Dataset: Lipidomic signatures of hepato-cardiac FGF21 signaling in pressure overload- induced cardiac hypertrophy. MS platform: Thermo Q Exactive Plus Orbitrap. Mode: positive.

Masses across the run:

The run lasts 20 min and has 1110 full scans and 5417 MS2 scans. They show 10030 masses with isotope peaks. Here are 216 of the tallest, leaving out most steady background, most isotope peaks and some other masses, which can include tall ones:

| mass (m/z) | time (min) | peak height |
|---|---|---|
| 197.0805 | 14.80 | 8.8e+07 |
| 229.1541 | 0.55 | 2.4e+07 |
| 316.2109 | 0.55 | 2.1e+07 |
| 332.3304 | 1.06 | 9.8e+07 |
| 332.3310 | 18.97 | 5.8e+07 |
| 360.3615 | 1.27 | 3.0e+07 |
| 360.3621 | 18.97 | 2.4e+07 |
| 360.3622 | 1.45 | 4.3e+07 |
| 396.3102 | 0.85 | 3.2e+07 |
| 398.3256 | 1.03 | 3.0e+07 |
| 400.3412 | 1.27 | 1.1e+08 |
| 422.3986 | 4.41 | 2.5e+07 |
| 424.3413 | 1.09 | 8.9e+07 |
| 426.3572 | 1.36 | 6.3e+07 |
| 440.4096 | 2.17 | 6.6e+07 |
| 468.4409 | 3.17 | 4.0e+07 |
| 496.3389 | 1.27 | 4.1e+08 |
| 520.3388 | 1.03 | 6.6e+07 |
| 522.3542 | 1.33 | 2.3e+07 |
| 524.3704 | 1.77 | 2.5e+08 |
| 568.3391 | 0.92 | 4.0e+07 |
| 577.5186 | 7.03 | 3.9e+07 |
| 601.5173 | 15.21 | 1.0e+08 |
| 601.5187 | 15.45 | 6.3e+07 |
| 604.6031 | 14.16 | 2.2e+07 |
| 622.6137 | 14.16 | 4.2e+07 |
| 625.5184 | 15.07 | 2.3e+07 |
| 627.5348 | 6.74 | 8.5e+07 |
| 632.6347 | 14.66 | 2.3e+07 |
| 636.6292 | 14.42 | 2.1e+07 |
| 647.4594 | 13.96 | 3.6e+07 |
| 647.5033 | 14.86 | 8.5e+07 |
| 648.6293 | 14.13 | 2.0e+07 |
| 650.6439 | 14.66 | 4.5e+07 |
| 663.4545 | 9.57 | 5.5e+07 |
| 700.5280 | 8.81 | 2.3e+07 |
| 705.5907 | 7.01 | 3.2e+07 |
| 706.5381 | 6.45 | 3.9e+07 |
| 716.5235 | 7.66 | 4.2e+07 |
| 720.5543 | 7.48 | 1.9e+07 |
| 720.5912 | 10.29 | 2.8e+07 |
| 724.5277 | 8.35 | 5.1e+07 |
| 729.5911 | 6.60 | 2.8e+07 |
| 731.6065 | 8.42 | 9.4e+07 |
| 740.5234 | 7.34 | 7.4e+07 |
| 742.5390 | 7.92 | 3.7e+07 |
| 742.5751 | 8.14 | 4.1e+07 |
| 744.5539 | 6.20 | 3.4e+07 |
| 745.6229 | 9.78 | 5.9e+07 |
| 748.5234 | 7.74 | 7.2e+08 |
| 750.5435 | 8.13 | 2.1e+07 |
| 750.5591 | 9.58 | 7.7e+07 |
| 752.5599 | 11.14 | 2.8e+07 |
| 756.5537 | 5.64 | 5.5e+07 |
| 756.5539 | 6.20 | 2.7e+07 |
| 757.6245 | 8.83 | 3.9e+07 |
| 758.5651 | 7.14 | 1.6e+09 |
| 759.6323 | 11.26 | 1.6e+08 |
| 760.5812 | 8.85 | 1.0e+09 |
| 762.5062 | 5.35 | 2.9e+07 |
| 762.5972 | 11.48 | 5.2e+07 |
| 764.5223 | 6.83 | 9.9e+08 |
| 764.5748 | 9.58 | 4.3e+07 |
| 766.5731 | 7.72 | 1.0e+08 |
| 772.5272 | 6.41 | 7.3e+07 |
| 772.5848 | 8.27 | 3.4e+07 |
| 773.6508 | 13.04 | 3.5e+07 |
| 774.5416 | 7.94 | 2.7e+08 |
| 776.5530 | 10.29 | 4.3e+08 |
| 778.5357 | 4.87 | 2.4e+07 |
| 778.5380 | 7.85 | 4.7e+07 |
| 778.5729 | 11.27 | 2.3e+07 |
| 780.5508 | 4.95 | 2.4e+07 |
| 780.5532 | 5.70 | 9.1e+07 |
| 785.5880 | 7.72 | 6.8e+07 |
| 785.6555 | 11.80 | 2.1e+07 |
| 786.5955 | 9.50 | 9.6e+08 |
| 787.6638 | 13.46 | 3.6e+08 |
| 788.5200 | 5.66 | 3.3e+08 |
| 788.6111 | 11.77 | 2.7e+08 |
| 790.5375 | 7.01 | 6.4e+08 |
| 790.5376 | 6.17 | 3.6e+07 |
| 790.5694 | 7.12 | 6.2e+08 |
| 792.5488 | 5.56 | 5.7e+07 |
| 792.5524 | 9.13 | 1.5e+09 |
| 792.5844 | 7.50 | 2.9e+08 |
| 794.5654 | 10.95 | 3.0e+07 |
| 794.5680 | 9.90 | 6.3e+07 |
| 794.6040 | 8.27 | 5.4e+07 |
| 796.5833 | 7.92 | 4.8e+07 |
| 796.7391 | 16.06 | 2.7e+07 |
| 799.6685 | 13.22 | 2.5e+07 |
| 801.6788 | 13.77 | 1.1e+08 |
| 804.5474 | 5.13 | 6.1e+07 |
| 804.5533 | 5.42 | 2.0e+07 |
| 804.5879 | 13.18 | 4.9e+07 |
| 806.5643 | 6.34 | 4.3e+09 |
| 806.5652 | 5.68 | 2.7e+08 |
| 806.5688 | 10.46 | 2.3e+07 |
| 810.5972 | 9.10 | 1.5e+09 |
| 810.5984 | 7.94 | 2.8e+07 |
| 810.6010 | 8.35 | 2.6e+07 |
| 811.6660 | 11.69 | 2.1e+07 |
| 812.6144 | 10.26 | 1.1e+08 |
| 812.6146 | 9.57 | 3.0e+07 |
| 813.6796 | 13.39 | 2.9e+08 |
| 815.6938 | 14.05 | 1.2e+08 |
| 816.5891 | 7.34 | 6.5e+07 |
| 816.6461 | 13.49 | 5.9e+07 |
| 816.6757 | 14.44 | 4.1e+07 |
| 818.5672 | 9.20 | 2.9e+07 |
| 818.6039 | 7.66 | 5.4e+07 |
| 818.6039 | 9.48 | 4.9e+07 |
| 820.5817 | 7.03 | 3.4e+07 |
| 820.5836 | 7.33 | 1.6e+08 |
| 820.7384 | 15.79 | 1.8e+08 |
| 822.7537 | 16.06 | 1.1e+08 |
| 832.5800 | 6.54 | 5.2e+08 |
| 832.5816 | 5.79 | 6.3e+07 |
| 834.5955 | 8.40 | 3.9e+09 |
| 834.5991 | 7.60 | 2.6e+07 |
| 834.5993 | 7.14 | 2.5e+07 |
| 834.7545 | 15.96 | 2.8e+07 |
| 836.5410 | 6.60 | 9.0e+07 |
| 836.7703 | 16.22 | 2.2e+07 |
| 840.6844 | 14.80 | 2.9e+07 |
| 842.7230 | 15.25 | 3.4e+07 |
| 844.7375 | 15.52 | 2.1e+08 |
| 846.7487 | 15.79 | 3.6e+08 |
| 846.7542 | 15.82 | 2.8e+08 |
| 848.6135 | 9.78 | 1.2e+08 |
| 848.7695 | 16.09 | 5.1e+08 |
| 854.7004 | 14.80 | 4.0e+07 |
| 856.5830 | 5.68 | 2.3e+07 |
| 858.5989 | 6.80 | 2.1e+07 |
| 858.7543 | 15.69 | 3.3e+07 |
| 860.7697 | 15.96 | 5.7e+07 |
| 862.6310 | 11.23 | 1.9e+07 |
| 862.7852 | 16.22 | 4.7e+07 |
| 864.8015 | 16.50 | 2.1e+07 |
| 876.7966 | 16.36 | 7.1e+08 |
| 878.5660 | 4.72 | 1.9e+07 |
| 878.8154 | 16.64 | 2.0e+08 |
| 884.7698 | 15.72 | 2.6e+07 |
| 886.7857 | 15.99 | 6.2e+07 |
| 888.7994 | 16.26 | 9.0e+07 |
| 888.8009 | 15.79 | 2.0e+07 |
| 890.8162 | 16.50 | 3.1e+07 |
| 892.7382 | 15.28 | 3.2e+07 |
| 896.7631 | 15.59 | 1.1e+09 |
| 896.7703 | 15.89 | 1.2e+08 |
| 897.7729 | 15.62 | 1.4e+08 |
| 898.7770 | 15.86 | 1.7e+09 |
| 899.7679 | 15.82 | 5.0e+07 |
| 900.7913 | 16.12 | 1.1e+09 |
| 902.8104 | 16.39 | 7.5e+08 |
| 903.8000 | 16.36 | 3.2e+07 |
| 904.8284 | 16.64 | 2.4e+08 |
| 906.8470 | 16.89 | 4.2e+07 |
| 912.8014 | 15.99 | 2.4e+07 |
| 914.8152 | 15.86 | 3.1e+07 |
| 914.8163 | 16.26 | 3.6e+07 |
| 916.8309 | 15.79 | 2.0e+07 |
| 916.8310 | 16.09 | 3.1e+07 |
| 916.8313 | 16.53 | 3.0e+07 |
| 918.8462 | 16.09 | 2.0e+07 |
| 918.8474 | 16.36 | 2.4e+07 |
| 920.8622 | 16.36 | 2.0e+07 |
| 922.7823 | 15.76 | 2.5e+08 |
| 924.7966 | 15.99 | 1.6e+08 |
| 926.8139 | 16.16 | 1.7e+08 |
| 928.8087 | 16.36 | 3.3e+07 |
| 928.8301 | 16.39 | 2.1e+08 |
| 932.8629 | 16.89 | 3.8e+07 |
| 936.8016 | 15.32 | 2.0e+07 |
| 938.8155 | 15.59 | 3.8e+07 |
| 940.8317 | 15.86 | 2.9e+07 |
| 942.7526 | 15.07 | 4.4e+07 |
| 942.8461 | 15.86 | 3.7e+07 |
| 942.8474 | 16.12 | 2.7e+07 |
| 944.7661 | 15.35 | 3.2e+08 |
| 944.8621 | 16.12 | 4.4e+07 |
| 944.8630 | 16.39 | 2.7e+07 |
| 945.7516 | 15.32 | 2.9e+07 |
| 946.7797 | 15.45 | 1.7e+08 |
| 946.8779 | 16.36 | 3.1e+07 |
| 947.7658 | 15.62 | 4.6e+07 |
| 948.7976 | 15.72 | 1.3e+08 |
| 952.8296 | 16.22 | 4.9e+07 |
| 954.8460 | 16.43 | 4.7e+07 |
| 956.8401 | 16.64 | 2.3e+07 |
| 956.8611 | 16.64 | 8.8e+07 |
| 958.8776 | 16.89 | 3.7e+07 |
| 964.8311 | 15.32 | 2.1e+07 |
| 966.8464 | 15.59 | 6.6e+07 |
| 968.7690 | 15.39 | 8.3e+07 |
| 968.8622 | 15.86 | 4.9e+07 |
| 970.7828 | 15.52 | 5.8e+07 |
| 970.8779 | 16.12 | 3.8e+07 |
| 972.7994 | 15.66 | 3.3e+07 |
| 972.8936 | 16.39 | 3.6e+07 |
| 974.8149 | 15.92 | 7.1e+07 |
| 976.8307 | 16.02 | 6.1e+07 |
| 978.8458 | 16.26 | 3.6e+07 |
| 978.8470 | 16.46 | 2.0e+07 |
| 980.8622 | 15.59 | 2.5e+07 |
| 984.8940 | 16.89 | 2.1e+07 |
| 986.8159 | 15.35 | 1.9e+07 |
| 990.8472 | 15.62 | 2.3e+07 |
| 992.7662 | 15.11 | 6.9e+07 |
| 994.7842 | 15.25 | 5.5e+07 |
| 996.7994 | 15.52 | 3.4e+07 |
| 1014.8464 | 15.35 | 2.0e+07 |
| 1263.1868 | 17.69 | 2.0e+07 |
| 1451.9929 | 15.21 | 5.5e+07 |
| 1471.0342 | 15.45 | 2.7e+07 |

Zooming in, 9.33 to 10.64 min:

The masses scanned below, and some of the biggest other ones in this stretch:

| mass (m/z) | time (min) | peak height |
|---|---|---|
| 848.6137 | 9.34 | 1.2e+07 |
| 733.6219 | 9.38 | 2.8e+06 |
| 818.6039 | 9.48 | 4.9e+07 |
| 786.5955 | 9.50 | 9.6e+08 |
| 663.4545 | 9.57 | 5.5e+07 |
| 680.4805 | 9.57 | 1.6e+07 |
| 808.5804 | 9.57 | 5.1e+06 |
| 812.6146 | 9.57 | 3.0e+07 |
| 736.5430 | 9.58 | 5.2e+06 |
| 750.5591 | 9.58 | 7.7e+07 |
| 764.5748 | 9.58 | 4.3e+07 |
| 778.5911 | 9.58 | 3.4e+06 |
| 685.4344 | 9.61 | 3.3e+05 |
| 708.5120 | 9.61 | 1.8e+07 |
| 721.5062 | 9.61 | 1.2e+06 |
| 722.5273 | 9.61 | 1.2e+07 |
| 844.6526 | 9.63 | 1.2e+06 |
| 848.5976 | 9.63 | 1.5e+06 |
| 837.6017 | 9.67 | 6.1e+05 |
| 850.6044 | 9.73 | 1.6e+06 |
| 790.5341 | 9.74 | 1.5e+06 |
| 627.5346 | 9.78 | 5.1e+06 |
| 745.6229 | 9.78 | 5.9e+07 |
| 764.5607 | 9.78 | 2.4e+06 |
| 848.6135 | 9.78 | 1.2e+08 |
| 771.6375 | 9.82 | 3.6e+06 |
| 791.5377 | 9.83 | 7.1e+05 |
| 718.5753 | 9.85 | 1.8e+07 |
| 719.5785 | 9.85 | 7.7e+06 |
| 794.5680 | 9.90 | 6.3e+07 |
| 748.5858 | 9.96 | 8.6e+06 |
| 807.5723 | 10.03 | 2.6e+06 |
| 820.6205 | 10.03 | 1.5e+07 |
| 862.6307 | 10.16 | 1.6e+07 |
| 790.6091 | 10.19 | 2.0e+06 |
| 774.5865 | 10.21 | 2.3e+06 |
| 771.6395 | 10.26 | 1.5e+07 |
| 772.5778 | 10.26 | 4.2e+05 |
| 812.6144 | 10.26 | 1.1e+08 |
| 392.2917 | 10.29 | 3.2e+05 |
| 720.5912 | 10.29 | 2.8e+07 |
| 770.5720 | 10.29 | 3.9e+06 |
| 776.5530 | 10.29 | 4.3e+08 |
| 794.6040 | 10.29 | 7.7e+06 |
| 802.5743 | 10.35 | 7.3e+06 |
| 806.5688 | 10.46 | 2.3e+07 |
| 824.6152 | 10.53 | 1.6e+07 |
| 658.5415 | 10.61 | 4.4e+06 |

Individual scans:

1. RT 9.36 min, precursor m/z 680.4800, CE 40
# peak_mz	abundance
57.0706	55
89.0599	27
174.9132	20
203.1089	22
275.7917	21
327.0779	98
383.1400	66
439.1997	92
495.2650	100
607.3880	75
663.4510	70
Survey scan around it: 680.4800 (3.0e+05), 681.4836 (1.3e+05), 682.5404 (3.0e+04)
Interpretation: [M+NH4]+ of C42H63O4P; probably Tris(2,4-di-tert-butylphenyl)phosphate, CC(C)(C)c1ccc(OP(=O)(Oc2ccc(C(C)(C)C)cc2C(C)(C)C)Oc2ccc(C(C)(C)C)cc2C(C)(C)C)c(C(C)(C)C)c1 or a near isomer.

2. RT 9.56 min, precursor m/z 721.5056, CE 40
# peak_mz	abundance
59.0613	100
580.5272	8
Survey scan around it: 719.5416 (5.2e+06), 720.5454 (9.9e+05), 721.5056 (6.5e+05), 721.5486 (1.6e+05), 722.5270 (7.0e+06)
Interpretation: Best ion formula, uncertain: C44H70N2O4P+. This ion alone may not settle the call. Confidence 0.67.
Annotated peaks: 59.0613 C2H7N2+

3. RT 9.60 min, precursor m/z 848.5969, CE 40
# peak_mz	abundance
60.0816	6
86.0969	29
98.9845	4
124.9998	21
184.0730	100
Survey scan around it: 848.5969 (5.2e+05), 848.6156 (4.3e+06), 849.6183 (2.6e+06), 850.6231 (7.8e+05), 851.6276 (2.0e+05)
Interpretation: Fragments with one fitting formula: 86.0969 C5H12N+, 60.0816 C3H10N+. No formula scored well. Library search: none. The spectrum may be mixed.

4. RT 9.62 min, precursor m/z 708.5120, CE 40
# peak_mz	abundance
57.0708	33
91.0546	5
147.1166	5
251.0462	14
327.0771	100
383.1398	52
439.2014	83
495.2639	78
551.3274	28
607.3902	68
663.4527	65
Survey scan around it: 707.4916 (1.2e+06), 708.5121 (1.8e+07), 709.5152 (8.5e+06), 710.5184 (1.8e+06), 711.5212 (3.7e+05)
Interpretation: Fragments with one fitting formula: 147.1166 C11H15+, 57.0708 C4H9+. No formula scored well. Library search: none.

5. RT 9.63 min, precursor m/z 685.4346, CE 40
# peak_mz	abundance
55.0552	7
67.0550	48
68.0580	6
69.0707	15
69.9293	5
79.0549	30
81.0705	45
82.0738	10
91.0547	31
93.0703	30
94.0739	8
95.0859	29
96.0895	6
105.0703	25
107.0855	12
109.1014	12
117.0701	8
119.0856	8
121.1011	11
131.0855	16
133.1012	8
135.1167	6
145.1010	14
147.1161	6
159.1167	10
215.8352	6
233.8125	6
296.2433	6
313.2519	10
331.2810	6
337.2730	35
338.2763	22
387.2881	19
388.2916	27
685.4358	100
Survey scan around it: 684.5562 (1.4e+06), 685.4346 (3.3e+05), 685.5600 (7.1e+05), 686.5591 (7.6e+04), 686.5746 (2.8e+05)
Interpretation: This mass peaks at the same time as that of scan 1, and together they fit one molecule, C42H63O4P, as [M+NH4]+ there and [M+Na]+ here. [M+Na]+ of C42H63O4P; best candidate, uncertain: Tris(2,4-di-tert-butylphenyl)phosphate, CC(C)(C)c1ccc(OP(=O)(Oc2ccc(C(C)(C)C)cc2C(C)(C)C)Oc2ccc(C(C)(C)C)cc2C(C)(C)C)c(C(C)(C)C)c1. Confidence 0.56. Class: Organic phosphoric acids and derivatives. This ion alone may not settle the call. The spectrum may be mixed.
Annotated peaks: 55.0552 C4H7+; 67.0550 C5H7+; 69.0707 C5H9+; 79.0549 C6H7+; 81.0705 C6H9+; 91.0547 C7H7+; 93.0703 C7H9+; 95.0859 C7H11+; 105.0703 C8H9+; 107.0855 C8H11+; 109.1014 C8H13+; 117.0701 C9H9+; 119.0856 C9H11+; 121.1011 C9H13+; 131.0855 C10H11+; 133.1012 C10H13+; 135.1167 C10H15+; 145.1010 C11H13+; 159.1167 C12H15+; 685.4358 C42H63NaO4P+ precursor

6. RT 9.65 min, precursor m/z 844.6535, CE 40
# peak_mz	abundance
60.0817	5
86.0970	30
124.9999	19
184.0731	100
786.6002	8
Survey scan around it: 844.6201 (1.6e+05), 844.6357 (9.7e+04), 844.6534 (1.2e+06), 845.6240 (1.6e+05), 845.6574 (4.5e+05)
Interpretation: Fragments with one fitting formula: 86.0970 C5H12N+, 60.0817 C3H10N+. No formula scored well. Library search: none.

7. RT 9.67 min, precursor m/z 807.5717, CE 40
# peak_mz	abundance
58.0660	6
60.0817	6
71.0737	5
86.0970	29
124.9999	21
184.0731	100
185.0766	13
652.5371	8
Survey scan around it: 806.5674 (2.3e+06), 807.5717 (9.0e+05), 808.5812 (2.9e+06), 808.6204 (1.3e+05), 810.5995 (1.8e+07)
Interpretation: Likely the lipid PC 38:6 (C46H80NO8P, [M+H]+). The selected precursor is its M+1 isotope peak. Confidence 0.86.

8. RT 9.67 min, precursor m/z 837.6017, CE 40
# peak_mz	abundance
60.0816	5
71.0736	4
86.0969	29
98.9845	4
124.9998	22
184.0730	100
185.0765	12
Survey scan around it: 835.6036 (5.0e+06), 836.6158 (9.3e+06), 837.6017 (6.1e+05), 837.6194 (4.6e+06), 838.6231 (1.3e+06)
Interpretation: Fragments with one fitting formula: 86.0969 C5H12N+, 60.0816 C3H10N+. No formula scored well. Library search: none. The spectrum may be mixed.

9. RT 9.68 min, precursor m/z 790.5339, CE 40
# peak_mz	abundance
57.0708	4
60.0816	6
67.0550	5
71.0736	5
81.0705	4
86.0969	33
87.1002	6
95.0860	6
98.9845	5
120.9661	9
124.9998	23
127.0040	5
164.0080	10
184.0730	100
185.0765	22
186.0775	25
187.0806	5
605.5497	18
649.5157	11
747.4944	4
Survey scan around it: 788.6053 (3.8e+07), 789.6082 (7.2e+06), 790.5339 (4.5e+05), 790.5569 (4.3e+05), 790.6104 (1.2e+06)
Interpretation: Best ion formula, uncertain: C45H77NO8P+. Confidence 0.86. Class: Glycerophospholipids. The spectrum may be mixed.
Annotated peaks: 57.0708 C4H9+; 60.0816 C3H10N+; 67.0550 C5H7+; 81.0705 C6H9+; 86.0969 C5H12N+; 95.0860 C7H11+; 98.9845 H4O4P+; 124.9998 C2H6O4P+; 184.0730 C5H15NO4P+; 605.5497 C39H73O4+; 747.4944 C43H72O8P+ (C2H5N lost)

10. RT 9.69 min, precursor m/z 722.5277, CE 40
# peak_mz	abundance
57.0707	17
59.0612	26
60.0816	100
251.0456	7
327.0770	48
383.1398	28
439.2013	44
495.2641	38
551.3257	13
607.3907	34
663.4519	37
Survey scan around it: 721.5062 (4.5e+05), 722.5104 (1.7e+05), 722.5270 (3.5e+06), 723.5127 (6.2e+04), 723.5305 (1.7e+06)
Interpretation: Fragments with one fitting formula: 60.0816 C3H10N+, 59.0612 C2H7N2+, 57.0707 C4H9+. No formula scored well. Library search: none.

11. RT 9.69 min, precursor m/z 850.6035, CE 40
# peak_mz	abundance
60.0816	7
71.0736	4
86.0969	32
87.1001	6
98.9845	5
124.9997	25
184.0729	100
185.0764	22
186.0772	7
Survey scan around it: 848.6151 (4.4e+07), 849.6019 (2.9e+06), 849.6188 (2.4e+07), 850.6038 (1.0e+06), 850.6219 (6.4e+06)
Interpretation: Fragments with one fitting formula: 86.0969 C5H12N+, 60.0816 C3H10N+. No formula scored well. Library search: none. The spectrum may be mixed.

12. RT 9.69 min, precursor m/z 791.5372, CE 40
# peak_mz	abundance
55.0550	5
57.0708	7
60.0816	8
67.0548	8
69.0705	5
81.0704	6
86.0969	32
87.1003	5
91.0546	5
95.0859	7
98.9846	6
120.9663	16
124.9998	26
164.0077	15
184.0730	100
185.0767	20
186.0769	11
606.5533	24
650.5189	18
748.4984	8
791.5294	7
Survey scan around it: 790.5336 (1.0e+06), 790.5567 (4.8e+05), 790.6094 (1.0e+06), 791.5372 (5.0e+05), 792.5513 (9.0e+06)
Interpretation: Best ion formula, uncertain: C45H77NO8P+. The selected precursor is its M+1 isotope peak. Confidence 0.82. The spectrum may be mixed.

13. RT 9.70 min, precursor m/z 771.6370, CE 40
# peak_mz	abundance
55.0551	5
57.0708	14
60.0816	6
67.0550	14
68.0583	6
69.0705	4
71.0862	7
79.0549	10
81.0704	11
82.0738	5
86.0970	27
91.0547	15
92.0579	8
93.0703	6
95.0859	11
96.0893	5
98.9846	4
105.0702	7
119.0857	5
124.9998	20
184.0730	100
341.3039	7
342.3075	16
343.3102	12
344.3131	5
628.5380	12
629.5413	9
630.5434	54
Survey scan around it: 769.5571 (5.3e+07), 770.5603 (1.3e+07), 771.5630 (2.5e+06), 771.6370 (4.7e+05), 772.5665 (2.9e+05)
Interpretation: Tentatively the lipid SM 39:2;O2 (C44H87N2O6P, [M+H]+). Confidence 0.56. The spectrum may be mixed.
Annotated peaks: 55.0551 C4H7+; 57.0708 C4H9+; 60.0816 C3H10N+; 67.0550 C5H7+; 69.0705 C5H9+; 71.0862 C5H11+; 79.0549 C6H7+; 81.0704 C6H9+; 86.0970 C5H12N+; 91.0547 C7H7+; 93.0703 C7H9+; 95.0859 C7H11+; 98.9846 H4O4P+; 105.0702 C8H9+; 119.0857 C9H11+; 124.9998 C2H6O4P+; 184.0730 C5H15NO4P+; 341.3039 C21H41O3+; 343.3102 C23H39N2+

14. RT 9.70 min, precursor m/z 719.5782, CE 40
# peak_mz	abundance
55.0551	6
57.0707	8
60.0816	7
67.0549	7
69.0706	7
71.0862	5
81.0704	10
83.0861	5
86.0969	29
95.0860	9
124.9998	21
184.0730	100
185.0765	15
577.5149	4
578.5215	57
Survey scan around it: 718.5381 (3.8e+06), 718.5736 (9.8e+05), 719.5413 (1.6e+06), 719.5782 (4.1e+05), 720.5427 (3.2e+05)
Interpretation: Lipid PC O-32:1 (C40H80NO7P, [M+H]+); chains and positions are not fixed. The selected precursor is its M+1 isotope peak. Confidence 0.91. The spectrum may be mixed.

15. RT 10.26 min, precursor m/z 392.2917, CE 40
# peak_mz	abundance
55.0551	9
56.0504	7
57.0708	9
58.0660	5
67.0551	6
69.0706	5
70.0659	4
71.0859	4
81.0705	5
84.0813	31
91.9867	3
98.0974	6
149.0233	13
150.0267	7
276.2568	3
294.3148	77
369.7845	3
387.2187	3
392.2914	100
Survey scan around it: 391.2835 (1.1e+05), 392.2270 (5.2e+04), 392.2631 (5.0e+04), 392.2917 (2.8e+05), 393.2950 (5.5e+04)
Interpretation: Composition C20H43NO4P+; not identified further. Confidence 0.95.
Annotated peaks: 55.0551 C4H7+; 56.0504 C3H6N+; 57.0708 C4H9+; 58.0660 C3H8N+; 67.0551 C5H7+; 69.0706 C5H9+; 70.0659 C4H8N+; 71.0859 C5H11+; 81.0705 C6H9+; 84.0813 C5H10N+; 98.0974 C6H12N+; 294.3148 C20H40N+ (H3PO4 lost); 392.2914 C20H43NO4P+ precursor

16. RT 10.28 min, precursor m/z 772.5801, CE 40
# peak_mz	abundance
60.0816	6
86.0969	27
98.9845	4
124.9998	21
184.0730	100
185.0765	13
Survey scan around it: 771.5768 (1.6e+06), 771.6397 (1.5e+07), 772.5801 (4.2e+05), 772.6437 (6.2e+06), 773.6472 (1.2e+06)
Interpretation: Best ion formula, uncertain: C43H83NO8P+.
Annotated peaks: 60.0816 C3H10N+; 86.0969 C5H12N+; 98.9845 H4O4P+; 124.9998 C2H6O4P+; 184.0730 C5H15NO4P+

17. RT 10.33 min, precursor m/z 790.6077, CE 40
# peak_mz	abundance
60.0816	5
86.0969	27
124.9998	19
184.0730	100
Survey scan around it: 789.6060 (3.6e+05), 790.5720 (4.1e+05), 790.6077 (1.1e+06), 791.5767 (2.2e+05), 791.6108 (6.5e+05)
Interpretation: Composition C45H86NNaO6P+; not identified further. This ion alone may not settle the call. Confidence 0.93.
Annotated peaks: 60.0816 C3H10N+; 86.0969 C5H12N+

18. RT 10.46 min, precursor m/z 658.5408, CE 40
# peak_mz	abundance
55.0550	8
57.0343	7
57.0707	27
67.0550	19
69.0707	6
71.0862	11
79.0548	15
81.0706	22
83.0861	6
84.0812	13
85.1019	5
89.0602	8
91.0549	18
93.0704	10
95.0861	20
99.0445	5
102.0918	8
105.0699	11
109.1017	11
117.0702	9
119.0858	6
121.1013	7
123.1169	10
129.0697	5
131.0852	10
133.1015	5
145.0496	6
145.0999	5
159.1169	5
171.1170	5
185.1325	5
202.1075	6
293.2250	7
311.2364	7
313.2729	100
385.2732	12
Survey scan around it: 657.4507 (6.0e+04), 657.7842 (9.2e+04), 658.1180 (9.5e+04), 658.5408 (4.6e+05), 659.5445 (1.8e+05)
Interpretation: C41H72NO5+; most likely C41H68O5 as [M+NH4]+. No structure assigned. Confidence 0.98. Class: Glycerolipids.
Annotated peaks: 55.0550 C4H7+; 57.0343 C3H5O+; 57.0707 C4H9+; 67.0550 C5H7+; 69.0707 C5H9+; 71.0862 C5H11+; 79.0548 C6H7+; 81.0706 C6H9+; 83.0861 C6H11+; 85.1019 C6H13+; 91.0549 C7H7+; 93.0704 C7H9+; 95.0861 C7H11+; 99.0445 C5H7O2+; 105.0699 C8H9+; 109.1017 C8H13+; 117.0702 C9H9+; 119.0858 C9H11+; 121.1013 C9H13+; 123.1169 C9H15+; 129.0697 C10H9+; 131.0852 C10H11+; 133.1015 C10H13+; 145.0496 C6H9O4+; 159.1169 C12H15+; 171.1170 C13H15+; 185.1325 C14H17+; 202.1075 C9H16NO4+; 311.2364 C22H31O+; 313.2729 C19H37O3+; 385.2732 C25H37O3+

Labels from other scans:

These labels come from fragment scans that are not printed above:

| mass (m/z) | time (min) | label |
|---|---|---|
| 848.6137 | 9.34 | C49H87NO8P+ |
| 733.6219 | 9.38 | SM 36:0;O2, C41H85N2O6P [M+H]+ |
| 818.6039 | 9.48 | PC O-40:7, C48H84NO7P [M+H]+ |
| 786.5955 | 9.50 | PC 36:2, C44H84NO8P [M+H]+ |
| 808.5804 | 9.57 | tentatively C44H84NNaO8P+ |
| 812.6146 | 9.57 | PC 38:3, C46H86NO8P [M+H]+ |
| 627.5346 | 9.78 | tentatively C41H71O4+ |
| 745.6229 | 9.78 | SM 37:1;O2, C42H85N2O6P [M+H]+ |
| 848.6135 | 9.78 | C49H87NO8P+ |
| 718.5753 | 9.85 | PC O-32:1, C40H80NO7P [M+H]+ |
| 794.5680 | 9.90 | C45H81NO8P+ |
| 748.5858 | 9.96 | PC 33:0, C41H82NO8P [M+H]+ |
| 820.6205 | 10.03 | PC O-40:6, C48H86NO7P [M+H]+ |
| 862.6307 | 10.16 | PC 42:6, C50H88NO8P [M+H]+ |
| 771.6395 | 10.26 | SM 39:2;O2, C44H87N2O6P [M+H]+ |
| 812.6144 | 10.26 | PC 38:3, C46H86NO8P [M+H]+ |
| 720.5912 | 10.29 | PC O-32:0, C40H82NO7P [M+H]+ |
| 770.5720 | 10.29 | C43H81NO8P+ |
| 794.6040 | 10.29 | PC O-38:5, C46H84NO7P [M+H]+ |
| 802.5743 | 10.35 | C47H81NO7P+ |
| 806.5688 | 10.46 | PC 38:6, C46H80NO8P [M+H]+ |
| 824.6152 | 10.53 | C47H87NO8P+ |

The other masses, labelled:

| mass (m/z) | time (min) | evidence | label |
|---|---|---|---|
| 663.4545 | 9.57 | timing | probably [M+H]+ of the molecule that gives 680.4805 (likely Tris(2,4-di-tert-butylphenyl)phosphate or an isomer), usually a lab contaminant |
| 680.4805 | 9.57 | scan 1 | likely Tris(2,4-di-tert-butylphenyl)phosphate or an isomer, C42H63O4P [M+NH4]+, usually a lab contaminant |
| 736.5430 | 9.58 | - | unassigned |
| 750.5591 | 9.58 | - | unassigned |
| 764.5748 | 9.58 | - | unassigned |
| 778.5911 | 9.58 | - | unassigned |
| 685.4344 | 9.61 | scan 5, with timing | probably [M+Na]+ of the molecule that gives 680.4805 (likely Tris(2,4-di-tert-butylphenyl)phosphate or an isomer), usually a lab contaminant |
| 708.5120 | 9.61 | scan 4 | unassigned |
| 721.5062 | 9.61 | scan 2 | tentatively C44H70N2O4P+ |
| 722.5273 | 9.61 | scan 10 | unassigned |
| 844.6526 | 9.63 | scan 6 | unassigned |
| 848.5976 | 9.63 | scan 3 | unassigned |
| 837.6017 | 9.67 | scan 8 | unassigned |
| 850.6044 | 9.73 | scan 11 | unassigned |
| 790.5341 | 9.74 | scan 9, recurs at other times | tentatively C45H77NO8P+ (the spectrum may be mixed) (perhaps background, or a peak's tail) |
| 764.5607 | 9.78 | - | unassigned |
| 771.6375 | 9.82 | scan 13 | tentatively SM 39:2;O2, C44H87N2O6P [M+H]+ (the spectrum may be mixed) |
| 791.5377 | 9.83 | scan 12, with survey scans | probably an isotope peak of 790.5341 |
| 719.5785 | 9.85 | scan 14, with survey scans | probably an isotope peak of 718.5753 |
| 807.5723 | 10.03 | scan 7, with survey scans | probably an isotope peak of 806.5687 |
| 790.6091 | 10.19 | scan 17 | probably C45H86NNaO6P+ |
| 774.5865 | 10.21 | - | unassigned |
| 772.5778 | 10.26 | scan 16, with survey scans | probably an isotope peak of 770.5720, and not the ion that its scan alone suggests |
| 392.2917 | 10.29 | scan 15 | C20H43NO4P+ |
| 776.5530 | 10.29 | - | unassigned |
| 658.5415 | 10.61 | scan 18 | probably C41H68O5 [M+NH4]+ |

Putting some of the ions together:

- At 9.57 min, 3 masses probably come from one molecule, likely Tris(2,4-di-tert-butylphenyl)phosphate or an isomer (C42H63O4P), usually a lab contaminant: 680.4805 [M+NH4]+, 663.4545 [M+H]+ and 685.4344 [M+Na]+.